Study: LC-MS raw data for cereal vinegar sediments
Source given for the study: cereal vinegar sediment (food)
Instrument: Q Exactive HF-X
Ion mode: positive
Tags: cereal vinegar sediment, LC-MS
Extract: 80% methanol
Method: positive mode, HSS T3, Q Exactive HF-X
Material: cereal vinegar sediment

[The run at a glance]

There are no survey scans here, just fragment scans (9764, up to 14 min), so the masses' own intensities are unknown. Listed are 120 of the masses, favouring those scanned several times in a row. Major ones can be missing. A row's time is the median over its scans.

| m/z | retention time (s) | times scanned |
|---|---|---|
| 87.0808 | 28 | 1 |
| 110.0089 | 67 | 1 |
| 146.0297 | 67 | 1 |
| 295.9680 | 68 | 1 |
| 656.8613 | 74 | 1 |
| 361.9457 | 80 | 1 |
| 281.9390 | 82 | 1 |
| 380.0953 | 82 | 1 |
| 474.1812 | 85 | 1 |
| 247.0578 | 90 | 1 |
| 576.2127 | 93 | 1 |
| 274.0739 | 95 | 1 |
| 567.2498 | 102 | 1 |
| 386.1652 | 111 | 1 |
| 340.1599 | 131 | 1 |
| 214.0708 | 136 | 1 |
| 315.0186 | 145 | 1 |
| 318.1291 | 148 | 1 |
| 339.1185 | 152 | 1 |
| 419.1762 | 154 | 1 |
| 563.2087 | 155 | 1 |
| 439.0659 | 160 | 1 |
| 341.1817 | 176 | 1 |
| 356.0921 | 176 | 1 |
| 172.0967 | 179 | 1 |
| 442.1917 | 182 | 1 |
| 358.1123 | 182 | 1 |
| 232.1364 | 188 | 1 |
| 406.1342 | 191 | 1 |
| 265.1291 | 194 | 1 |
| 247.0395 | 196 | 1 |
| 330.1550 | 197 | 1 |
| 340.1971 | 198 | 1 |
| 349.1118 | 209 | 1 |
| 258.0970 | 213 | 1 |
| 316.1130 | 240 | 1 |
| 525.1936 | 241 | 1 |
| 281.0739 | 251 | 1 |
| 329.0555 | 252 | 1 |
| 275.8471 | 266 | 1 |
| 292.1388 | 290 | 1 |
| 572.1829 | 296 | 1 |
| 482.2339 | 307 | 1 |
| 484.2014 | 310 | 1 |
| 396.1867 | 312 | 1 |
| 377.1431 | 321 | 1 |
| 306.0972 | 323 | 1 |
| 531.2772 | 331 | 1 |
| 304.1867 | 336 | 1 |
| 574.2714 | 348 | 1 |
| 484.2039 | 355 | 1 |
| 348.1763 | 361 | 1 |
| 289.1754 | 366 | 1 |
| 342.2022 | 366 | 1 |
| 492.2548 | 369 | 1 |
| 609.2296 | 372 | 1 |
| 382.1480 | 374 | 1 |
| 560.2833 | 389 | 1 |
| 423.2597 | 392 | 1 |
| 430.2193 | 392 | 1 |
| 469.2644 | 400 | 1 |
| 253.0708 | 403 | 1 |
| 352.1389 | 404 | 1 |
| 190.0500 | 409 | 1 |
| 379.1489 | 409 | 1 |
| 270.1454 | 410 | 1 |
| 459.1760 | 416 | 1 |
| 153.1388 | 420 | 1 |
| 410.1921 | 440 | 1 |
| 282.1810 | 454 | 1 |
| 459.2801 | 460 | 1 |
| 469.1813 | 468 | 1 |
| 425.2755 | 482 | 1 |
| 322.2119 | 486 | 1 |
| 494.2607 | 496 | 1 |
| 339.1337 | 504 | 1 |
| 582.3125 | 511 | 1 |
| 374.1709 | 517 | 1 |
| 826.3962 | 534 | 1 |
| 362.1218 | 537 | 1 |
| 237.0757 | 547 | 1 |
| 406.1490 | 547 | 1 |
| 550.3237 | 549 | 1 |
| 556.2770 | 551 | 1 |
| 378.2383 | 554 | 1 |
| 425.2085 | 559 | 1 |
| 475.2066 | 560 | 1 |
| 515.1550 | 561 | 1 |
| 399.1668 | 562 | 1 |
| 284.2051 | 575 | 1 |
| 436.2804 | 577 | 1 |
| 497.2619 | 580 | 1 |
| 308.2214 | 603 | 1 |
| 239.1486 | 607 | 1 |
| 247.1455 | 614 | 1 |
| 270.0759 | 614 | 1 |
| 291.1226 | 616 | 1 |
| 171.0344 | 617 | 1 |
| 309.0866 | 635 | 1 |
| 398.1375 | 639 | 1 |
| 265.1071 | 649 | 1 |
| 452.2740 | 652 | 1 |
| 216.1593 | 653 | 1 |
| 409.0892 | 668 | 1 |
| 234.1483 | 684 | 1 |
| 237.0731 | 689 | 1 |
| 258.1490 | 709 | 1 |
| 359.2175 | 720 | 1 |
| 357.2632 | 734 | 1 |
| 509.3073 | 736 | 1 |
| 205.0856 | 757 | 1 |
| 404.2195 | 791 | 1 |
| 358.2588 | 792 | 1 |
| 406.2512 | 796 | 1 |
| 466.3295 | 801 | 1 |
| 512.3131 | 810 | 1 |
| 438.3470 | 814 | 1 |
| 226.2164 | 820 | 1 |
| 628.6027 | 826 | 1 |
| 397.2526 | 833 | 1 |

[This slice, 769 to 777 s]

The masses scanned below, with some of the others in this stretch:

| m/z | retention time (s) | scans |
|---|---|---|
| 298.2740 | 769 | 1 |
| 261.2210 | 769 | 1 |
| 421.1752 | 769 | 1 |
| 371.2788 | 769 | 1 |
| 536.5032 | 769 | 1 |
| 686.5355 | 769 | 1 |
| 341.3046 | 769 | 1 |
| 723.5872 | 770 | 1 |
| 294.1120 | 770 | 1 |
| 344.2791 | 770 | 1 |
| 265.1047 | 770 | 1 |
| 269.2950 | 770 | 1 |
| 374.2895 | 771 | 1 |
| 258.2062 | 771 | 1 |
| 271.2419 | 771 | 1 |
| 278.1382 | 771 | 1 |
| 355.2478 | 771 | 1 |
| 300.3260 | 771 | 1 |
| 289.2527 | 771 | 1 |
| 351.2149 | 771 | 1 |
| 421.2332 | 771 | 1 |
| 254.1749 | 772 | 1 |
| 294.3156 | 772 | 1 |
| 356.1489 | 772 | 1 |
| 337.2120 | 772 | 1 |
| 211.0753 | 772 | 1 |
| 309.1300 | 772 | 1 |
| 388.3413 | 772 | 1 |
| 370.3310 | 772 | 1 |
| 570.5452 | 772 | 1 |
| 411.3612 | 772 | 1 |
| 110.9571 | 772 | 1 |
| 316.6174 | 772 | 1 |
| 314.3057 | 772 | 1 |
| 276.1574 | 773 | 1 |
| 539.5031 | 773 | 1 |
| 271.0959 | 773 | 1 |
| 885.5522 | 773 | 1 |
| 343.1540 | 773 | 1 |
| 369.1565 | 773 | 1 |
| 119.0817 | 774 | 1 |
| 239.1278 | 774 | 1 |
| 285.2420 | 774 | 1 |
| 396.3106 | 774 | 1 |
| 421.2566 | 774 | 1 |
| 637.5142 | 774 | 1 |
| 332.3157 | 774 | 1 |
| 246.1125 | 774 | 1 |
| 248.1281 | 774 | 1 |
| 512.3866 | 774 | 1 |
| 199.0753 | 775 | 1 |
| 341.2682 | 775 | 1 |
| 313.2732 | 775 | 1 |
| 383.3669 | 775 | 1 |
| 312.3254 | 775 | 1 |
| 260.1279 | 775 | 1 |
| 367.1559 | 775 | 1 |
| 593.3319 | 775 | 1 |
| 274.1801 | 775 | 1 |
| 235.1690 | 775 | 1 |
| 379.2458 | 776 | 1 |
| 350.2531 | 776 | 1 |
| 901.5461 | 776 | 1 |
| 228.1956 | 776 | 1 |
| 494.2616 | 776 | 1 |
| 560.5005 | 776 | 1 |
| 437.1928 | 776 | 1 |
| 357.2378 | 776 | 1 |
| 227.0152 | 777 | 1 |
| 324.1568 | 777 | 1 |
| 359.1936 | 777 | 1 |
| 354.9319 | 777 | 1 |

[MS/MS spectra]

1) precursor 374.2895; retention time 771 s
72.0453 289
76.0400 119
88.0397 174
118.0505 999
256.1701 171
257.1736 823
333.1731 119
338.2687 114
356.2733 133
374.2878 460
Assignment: Small ions: 118.0505 C4H8NO3+, 88.0397 C3H6NO2+, 76.0400 C2H6NO2+, 72.0453 C3H6NO+.

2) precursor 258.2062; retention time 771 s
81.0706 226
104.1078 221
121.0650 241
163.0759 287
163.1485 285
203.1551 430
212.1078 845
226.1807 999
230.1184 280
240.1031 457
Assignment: Best ion formula, uncertain: C14H28NO3+. This spectrum alone may not be enough to confirm it. Estimated probability 0.64.
Assigned peaks: 226.1807 = C13H24NO2+ (loss of CH4O) | 163.1485 = C12H19+ | 121.0650 = C8H9O+ | 81.0706 = C6H9+

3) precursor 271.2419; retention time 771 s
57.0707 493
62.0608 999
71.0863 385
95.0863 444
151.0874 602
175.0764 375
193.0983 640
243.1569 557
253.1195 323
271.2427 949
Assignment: Best ion formula, uncertain: C20H31+. This spectrum alone may not be enough to confirm it.

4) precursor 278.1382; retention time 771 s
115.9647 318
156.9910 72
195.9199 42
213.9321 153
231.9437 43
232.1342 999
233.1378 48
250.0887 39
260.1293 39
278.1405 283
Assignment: Ion C15H20NO4+, likely [M+H]+ of C15H19NO4; structure open. Estimated probability 0.89.
Assigned peaks: 278.1405 = C15H20NO4+ (precursor) | 232.1342 = C14H18NO2+ (loss of CH2O2)

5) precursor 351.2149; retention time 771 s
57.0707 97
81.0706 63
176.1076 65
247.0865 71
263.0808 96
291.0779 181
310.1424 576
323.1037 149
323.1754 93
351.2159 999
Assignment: Small ions: 81.0706 C6H9+, 57.0707 C4H9+.

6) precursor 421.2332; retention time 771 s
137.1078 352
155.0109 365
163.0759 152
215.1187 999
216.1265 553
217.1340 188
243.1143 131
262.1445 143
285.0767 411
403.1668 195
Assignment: Small ions: 137.1078 C8H13N2+.

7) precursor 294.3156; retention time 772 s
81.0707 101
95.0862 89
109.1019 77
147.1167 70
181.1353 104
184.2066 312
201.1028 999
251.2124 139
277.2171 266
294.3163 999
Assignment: Composition C20H40N+; not identified further. Another ion of the same compound would help confirm this.

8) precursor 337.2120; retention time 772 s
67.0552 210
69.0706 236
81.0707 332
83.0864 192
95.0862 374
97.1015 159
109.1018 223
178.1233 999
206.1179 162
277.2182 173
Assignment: Candidate ion formulas, none certain: C18H29N2O4+, score 0.54. If right, neutral C18H28N2O4, [M+H]+. Assuming C18H29N2O4+: assigned ions: 206.1179 C12H16NO2+, 178.1233 C11H16NO+, 109.1018 C8H13+, 97.1015 C7H13+, 95.0862 C7H11+, 83.0864 C6H11+, 81.0707 C6H9+, 69.0706 C5H9+, 67.0552 C5H7+.

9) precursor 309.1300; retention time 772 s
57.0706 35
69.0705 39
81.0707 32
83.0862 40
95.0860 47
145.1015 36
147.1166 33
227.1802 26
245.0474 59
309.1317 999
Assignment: Best ion formula, uncertain: C14H22NaO6+. Another ion of the same compound would help confirm this. Estimated probability 0.54.
Assigned peaks: 309.1317 = C14H22NaO6+ (precursor) | 147.1166 = C11H15+ | 145.1015 = C11H13+ | 95.0860 = C7H11+ | 83.0862 = C6H11+ | 81.0707 = C6H9+ | 69.0705 = C5H9+ | 57.0706 = C4H9+

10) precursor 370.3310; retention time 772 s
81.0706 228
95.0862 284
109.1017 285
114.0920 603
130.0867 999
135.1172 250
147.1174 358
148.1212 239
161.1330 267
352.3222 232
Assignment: Composition C22H44NO3+; not identified further. Estimated probability 0.99.
Assigned peaks: 352.3222 = C22H42NO2+ (loss of H2O) | 161.1330 = C12H17+ | 147.1174 = C11H15+ | 135.1172 = C10H15+ | 130.0867 = C6H12NO2+ | 114.0920 = C6H12NO+ | 109.1017 = C8H13+ | 95.0862 = C7H11+ | 81.0706 = C6H9+

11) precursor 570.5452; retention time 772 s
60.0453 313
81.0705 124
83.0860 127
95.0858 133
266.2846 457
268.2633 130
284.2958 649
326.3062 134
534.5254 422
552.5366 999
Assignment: Ion C35H72NO4+, likely [M+H]+ of C35H71NO4; structure open. Estimated probability 0.96.
Assigned peaks: 552.5366 = C35H70NO3+ (loss of H2O) | 534.5254 = C35H68NO2+ (loss of 2 H2O) | 326.3062 = C20H40NO2+ | 284.2958 = C18H38NO+ | 266.2846 = C18H36N+ | 95.0858 = C7H11+ | 83.0860 = C6H11+ | 81.0705 = C6H9+ | 60.0453 = C2H6NO+

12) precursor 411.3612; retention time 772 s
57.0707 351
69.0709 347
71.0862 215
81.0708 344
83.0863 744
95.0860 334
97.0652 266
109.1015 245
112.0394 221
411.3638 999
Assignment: Composition C29H47O+; not identified further. Estimated probability 1.00.
Ranked candidates for C29H46O [M+H]+: CCC(CCC(C)C1CCC2C3CC=C4CC(=O)C=CC4(C)C3CCC12C)C(C)C (15%) | Stigmasta-3,5-dien-7-one, CCC(CCC(C)C1CCC2C3C(=O)C=C4C=CCCC4(C)C3CCC12C)C(C)C (11%) | other (74%)
Assigned peaks: 411.3638 = C29H47O+ (precursor) | 109.1015 = C8H13+ | 97.0652 = C6H9O+ | 95.0860 = C7H11+ | 83.0863 = C6H11+ | 81.0708 = C6H9+ | 71.0862 = C5H11+ | 69.0709 = C5H9+ | 57.0707 = C4H9+

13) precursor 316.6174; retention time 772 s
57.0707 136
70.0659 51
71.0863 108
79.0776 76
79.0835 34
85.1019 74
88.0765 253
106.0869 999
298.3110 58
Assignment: Small ions: 106.0869 C4H12NO2+, 88.0765 C4H10NO+, 85.1019 C6H13+, 71.0863 C5H11+, 70.0659 C4H8N+.

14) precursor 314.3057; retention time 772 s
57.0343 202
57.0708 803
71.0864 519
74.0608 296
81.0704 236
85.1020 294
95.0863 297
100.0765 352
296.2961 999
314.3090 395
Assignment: Composition C19H40NO2+; not identified further. Estimated probability 1.00.
Assigned peaks: 314.3090 = C19H40NO2+ (precursor) | 296.2961 = C19H38NO+ (loss of H2O) | 100.0765 = C5H10NO+ | 95.0863 = C7H11+ | 85.1020 = C6H13+ | 81.0704 = C6H9+ | 74.0608 = C3H8NO+ | 71.0864 = C5H11+ | 57.0708 = C4H9+ | 57.0343 = C3H5O+

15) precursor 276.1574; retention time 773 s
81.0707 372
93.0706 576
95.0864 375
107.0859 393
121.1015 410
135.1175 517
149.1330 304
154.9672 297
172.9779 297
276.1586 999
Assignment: Composition C14H23NNaO3+; not identified further. Another ion of the same compound would help confirm this. Estimated probability 0.94.
Assigned peaks: 276.1586 = C14H23NNaO3+ (precursor) | 149.1330 = C11H17+ | 135.1175 = C10H15+ | 121.1015 = C9H13+ | 107.0859 = C8H11+ | 95.0864 = C7H11+ | 93.0706 = C7H9+ | 81.0707 = C6H9+

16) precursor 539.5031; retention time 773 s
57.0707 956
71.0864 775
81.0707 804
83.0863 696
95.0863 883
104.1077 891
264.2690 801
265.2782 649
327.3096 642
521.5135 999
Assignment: Composition C34H67O4+; not identified further. Estimated probability 0.98.
Assigned peaks: 95.0863 = C7H11+ | 83.0863 = C6H11+ | 81.0707 = C6H9+ | 71.0864 = C5H11+ | 57.0707 = C4H9+

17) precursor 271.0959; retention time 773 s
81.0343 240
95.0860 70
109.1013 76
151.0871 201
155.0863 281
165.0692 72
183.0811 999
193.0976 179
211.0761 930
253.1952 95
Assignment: Composition C16H15O4+; not identified further. Estimated probability 0.94.
Assigned peaks: 211.0761 = C14H11O2+ (loss of C2H4O2) | 183.0811 = C13H11O+ (loss of C3H4O3) | 155.0863 = C12H11+ | 81.0343 = C5H5O+

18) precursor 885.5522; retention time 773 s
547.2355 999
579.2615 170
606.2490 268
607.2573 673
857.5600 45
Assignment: [M+H]+ of C55H72N4O6; a weak lead is Pheophytin-b, C=Cc1c(C)c2cc3nc(c4c5[nH]c(cc6nc(cc1[nH]2)C(C=O)=C6CC)c(C)c5C(=O)C4C(=O)OC)C(CCC(=O)OCC=C(C)CCCC(C)CCCC(C)CCCC(C)C)C3C or something close to it. Estimated probability 0.67. Class: Tetrapyrroles and derivatives.
Assigned peaks: 857.5600 = C54H73N4O5+ (loss of CO) | 607.2573 = C35H35N4O6+ | 606.2490 = C35H34N4O6+• | 579.2615 = C34H35N4O5+ | 547.2355 = C33H31N4O4+

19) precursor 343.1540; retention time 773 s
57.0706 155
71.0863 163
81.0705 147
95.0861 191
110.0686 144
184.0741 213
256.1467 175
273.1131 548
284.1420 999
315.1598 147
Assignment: Composition C20H23O5+; not identified further. Estimated probability 0.99.
Assigned peaks: 315.1598 = C19H23O4+ (loss of CO) | 284.1420 = C18H20O3+• | 273.1131 = C16H17O4+ (loss of C4H6O) | 256.1467 = C17H20O2+• | 95.0861 = C7H11+ | 81.0705 = C6H9+ | 71.0863 = C5H11+ | 57.0706 = C4H9+

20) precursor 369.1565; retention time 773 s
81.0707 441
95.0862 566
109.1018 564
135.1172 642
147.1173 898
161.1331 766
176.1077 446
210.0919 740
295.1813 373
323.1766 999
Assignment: Small ions: 161.1331 C12H17+, 147.1173 C11H15+, 135.1172 C10H15+, 109.1018 C8H13+, 95.0862 C7H11+, 81.0707 C6H9+.

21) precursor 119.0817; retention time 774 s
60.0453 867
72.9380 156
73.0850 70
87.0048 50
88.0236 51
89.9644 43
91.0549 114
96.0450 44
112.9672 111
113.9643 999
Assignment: Best ion formula, uncertain: C4H11N2O2+. This spectrum alone may not be enough to confirm it. Some main peaks are unassigned, so the spectrum may be mixed.

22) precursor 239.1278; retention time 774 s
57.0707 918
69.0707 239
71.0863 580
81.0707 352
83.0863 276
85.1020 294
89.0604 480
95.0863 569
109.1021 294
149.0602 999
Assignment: Best ion formula, uncertain: C13H19O4+. This spectrum alone may not be enough to confirm it. Estimated probability 0.64.
Assigned peaks: 149.0602 = C9H9O2+ (loss of C4H10O2) | 109.1021 = C8H13+ | 95.0863 = C7H11+ | 89.0604 = C4H9O2+ | 85.1020 = C6H13+ | 83.0863 = C6H11+ | 81.0707 = C6H9+ | 71.0863 = C5H11+ | 69.0707 = C5H9+ | 57.0707 = C4H9+

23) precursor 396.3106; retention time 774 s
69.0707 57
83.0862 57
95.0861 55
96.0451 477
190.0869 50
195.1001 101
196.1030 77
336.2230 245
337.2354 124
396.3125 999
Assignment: Small ions: 96.0451 C5H6NO+, 95.0861 C7H11+, 83.0862 C6H11+, 69.0707 C5H9+.

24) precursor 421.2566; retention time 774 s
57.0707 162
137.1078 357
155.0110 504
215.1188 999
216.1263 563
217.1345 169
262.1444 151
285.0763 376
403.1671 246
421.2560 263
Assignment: Small ions: 137.1078 C8H13N2+, 57.0707 C4H9+.

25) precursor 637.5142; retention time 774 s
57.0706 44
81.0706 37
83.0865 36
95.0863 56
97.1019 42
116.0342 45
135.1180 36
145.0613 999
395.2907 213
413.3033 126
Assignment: Best ion formula, uncertain: C37H69N2O6+. Another ion of the same compound would help confirm this. Estimated probability 0.72.
Assigned peaks: 413.3033 = C22H41N2O5+ | 145.0613 = C5H9N2O3+ | 116.0342 = C4H6NO3+ | 97.1019 = C7H13+ | 95.0863 = C7H11+ | 57.0706 = C4H9+

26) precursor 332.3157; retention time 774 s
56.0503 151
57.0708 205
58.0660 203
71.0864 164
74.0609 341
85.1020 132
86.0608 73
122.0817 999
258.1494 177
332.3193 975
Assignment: Composition C19H42NO3+; not identified further. Estimated probability 0.95. Class: Organonitrogen compounds.
Ranked candidates for C19H42NO3 [M]+: CCCCCCCCCCCCCCC[N+](O)(CCO)CCO (in silico) (15%) | other (85%)
Assigned peaks: 332.3193 = C19H42NO3+ (precursor) | 122.0817 = C4H12NO3+ | 86.0608 = C4H8NO+ | 85.1020 = C6H13+ | 74.0609 = C3H8NO+ | 71.0864 = C5H11+ | 58.0660 = C3H8N+ | 57.0708 = C4H9+ | 56.0503 = C3H6N+

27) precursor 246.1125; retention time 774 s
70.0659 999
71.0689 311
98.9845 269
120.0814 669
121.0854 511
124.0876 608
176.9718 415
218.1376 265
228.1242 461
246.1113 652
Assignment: Best ion formula, uncertain: C14H16NO3+.

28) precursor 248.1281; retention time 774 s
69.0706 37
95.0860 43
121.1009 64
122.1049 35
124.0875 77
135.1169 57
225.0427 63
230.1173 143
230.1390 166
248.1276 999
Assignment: Small ions: 135.1169 C10H15+, 124.0875 C6H10N3+, 95.0860 C7H11+, 69.0706 C5H9+.

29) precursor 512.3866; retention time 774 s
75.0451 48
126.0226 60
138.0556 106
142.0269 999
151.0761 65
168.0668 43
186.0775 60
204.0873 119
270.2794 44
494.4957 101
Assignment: Best ion formula, uncertain: C29H55NO4P+. Estimated probability 0.67.
Assigned peaks: 270.2794 = C17H36NO+ | 142.0269 = C2H9NO4P+

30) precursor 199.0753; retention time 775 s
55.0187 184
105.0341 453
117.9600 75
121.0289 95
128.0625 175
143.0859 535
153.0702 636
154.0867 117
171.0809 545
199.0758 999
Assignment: Composition C13H11O2+; not identified further. Estimated probability 1.00.
Assigned peaks: 199.0758 = C13H11O2+ (precursor) | 171.0809 = C12H11O+ (loss of CO) | 153.0702 = C12H9+ (loss of CH2O2) | 143.0859 = C11H11+ (loss of C2O2) | 128.0625 = C10H8+• | 121.0289 = C7H5O2+ (loss of C6H6) | 105.0341 = C7H5O+ (loss of C6H6O) | 55.0187 = C3H3O+

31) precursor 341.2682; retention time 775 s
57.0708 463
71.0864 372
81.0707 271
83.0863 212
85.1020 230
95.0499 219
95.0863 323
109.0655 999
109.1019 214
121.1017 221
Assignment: Composition C20H37O4+; not identified further. Estimated probability 1.00.
Assigned peaks: 121.1017 = C9H13+ | 109.1019 = C8H13+ | 109.0655 = C7H9O+ | 95.0863 = C7H11+ | 95.0499 = C6H7O+ | 85.1020 = C6H13+ | 83.0863 = C6H11+ | 81.0707 = C6H9+ | 71.0864 = C5H11+ | 57.0708 = C4H9+

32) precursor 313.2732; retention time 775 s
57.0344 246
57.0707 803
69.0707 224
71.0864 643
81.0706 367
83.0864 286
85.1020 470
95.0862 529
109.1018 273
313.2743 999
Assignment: Likely the lipid MG 16:0 (C19H38O4, [M+H-H2O]+). Estimated probability 0.82.
Assigned peaks: 313.2743 = C19H37O3+ (precursor) | 109.1018 = C8H13+ | 95.0862 = C7H11+ | 85.1020 = C6H13+ | 83.0864 = C6H11+ | 81.0706 = C6H9+ | 71.0864 = C5H11+ | 69.0707 = C5H9+ | 57.0707 = C4H9+ | 57.0344 = C3H5O+

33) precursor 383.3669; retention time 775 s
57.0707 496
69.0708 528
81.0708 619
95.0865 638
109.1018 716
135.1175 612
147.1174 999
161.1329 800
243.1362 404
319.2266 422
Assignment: Candidate ion formulas, none certain: C28H47+, score 0.84. Assuming C28H47+: assigned ions: 161.1329 C12H17+, 147.1174 C11H15+, 135.1175 C10H15+, 109.1018 C8H13+, 95.0865 C7H11+, 81.0708 C6H9+, 69.0708 C5H9+, 57.0707 C4H9+.

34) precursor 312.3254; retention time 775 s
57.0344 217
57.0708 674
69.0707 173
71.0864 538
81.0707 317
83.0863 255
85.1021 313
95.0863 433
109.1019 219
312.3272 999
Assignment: Composition C20H42NO+; not identified further. Estimated probability 0.94.
Assigned peaks: 312.3272 = C20H42NO+ (precursor) | 109.1019 = C8H13+ | 95.0863 = C7H11+ | 85.1021 = C6H13+ | 83.0863 = C6H11+ | 81.0707 = C6H9+ | 71.0864 = C5H11+ | 69.0707 = C5H9+ | 57.0708 = C4H9+ | 57.0344 = C3H5O+

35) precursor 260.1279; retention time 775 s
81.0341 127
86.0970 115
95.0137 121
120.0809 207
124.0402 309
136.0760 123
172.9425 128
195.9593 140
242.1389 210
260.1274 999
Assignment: Small ions: 136.0760 C8H10NO+, 124.0402 C6H6NO2+, 120.0809 C8H10N+, 95.0137 C5H3O2+, 86.0970 C5H12N+, 81.0341 C5H5O+.

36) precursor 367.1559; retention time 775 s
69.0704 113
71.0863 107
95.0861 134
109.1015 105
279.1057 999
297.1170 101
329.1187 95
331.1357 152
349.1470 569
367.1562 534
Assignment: Mass differences fit H2O to 349.1470, 2 H2O to 331.1357. Candidate ion formulas, none certain: C20H20FN4O2+, score 0.66. If right, neutral C20H19FN4O2, [M+H]+. Assuming C20H20FN4O2+: assigned ions: 349.1470 C20H18FN4O+, 331.1357 C20H16FN4+, 279.1057 C16H12FN4+, 109.1015 C8H13+, 95.0861 C7H11+, 71.0863 C5H11+, 69.0704 C5H9+.

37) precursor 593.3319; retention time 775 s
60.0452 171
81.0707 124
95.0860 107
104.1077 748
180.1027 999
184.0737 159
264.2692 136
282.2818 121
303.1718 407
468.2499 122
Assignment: Tentatively Urobilinogen, CCC1=C(C)C(Cc2[nH]c(Cc3[nH]c(CC4NC(=O)C(C)=C4CC)c(C)c3CCC(=O)O)c(CCC(=O)O)c2C)NC1=O (C33H44N4O6, [M+H]+). Estimated probability 0.53. Class: Tetrapyrroles and derivatives.
Ranked candidates for C33H44N4O6 [M+H]+: Urobilinogen, CCC1=C(C)C(Cc2[nH]c(Cc3[nH]c(CC4NC(=O)C(C)=C4CC)c(C)c3CCC(=O)O)c(CCC(=O)O)c2C)NC1=O (53%) | CCC1=C(C)C(Cc2[nH]c(Cc3[nH]c(CC4NC(=O)C(CC)=C4C)c(C)c3CCC(=O)O)c(CCC(=O)O)c2C)NC1=O (6%) | other (41%)
Assigned peaks: 468.2499 = C26H34N3O5+ | 303.1718 = C17H23N2O3+ | 264.2692 = C18H34N+ | 180.1027 = C10H14NO2+ | 104.1077 = C5H14NO+ | 95.0860 = C7H11+ | 81.0707 = C6H9+ | 60.0452 = C2H6NO+

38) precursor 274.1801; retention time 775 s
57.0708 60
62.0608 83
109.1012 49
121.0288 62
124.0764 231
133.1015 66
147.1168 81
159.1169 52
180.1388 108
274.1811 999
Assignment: Composition C17H24NO2+; not identified further. Estimated probability 1.00.
Ranked candidates for C17H20O2 [M+NH4]+: Bisphenol C, Cc1cc(C(C)(C)c2ccc(O)c(C)c2)ccc1O (16%) | other (84%)
Assigned peaks: 274.1811 = C17H24NO2+ (precursor) | 180.1388 = C11H18NO+ (loss of C6H6O) | 159.1169 = C12H15+ | 147.1168 = C11H15+ | 133.1015 = C10H13+ | 124.0764 = C7H10NO+ | 121.0288 = C7H5O2+ | 109.1012 = C8H13+ | 62.0608 = C2H8NO+ | 57.0708 = C4H9+

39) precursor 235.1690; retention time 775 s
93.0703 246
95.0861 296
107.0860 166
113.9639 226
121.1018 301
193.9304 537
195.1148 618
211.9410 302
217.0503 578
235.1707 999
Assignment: Small ions: 121.1018 C9H13+, 107.0860 C8H11+, 95.0861 C7H11+, 93.0703 C7H9+.

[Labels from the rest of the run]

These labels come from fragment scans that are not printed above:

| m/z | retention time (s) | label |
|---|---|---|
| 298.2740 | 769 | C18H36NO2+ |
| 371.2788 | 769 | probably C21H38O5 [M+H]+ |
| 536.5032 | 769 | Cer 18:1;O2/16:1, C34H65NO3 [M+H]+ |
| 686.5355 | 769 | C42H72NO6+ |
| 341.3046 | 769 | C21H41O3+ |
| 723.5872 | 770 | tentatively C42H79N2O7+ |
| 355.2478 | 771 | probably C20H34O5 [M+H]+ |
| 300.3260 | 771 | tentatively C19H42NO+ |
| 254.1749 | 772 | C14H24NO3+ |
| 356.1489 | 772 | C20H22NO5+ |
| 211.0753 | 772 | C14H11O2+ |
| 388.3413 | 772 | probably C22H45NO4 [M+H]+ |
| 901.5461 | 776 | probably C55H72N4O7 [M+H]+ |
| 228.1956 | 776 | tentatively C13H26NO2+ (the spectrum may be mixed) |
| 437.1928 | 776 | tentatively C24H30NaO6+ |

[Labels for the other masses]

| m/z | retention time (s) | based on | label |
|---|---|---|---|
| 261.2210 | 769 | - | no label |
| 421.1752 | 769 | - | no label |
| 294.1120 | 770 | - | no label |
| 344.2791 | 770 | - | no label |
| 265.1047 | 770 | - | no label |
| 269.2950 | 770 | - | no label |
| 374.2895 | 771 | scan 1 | no label |
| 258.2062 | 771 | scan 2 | tentatively C14H28NO3+ |
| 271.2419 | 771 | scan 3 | tentatively C20H31+ |
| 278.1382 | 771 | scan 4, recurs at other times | probably C15H19NO4 [M+H]+ (perhaps background, or a peak's tail) |
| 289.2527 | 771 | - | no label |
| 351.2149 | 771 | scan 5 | no label |
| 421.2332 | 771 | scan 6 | no label |
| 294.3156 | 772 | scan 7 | probably C20H40N+ |
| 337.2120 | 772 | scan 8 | no label |
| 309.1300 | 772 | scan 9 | tentatively C14H22NaO6+ |
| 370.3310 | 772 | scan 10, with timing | probably [M+H-H2O]+ of the molecule that gives 388.3413 (C22H45NO4) |
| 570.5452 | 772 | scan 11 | probably C35H71NO4 [M+H]+ |
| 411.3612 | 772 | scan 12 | C29H47O+ |
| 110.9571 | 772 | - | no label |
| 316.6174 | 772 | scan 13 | no label |
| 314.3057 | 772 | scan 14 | C19H40NO2+ |
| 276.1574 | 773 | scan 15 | probably C14H23NNaO3+ |
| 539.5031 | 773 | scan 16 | C34H67O4+ |
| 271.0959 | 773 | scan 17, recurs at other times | C16H15O4+ (perhaps background, or a peak's tail) |
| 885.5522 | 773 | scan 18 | tentatively Pheophytin-b or an isomer, C55H72N4O6 [M+H]+ |
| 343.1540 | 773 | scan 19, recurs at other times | C20H23O5+ (perhaps background, or a peak's tail) |
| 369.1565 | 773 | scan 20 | no label |
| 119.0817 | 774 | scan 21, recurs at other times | tentatively C4H11N2O2+ (the spectrum may be mixed) (perhaps background, or a peak's tail) |
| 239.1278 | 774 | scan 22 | tentatively C13H19O4+ |
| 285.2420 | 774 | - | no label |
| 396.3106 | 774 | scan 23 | no label |
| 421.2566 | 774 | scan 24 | no label |
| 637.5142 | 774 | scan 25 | tentatively C37H69N2O6+ |
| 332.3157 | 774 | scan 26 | C19H42NO3+ |
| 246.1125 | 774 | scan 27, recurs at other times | tentatively C14H16NO3+ (perhaps background, or a peak's tail) |
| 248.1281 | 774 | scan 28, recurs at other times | no label (perhaps background, or a peak's tail) |
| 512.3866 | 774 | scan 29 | tentatively C29H55NO4P+ |
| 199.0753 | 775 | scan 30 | C13H11O2+ |
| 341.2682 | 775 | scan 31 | C20H37O4+ |
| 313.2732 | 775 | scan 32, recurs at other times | likely MG 16:0, C19H38O4 [M+H-H2O]+ (perhaps background, or a peak's tail) |
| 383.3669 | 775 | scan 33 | no label |
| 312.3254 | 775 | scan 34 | C20H42NO+ |
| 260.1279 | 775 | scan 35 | no label |
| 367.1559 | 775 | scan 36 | no label |
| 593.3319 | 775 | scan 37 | tentatively Urobilinogen, C33H44N4O6 [M+H]+ |
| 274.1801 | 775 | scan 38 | C17H24NO2+ |
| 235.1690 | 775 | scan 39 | no label |
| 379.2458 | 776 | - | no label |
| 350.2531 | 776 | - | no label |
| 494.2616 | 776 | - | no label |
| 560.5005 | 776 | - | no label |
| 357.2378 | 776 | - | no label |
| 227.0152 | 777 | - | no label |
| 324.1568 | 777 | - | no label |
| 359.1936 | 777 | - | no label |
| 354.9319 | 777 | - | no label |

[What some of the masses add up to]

- At 772 s, 2 masses probably come from one molecule, C22H45NO4: 388.3413 [M+H]+ and 370.3310 [M+H-H2O]+.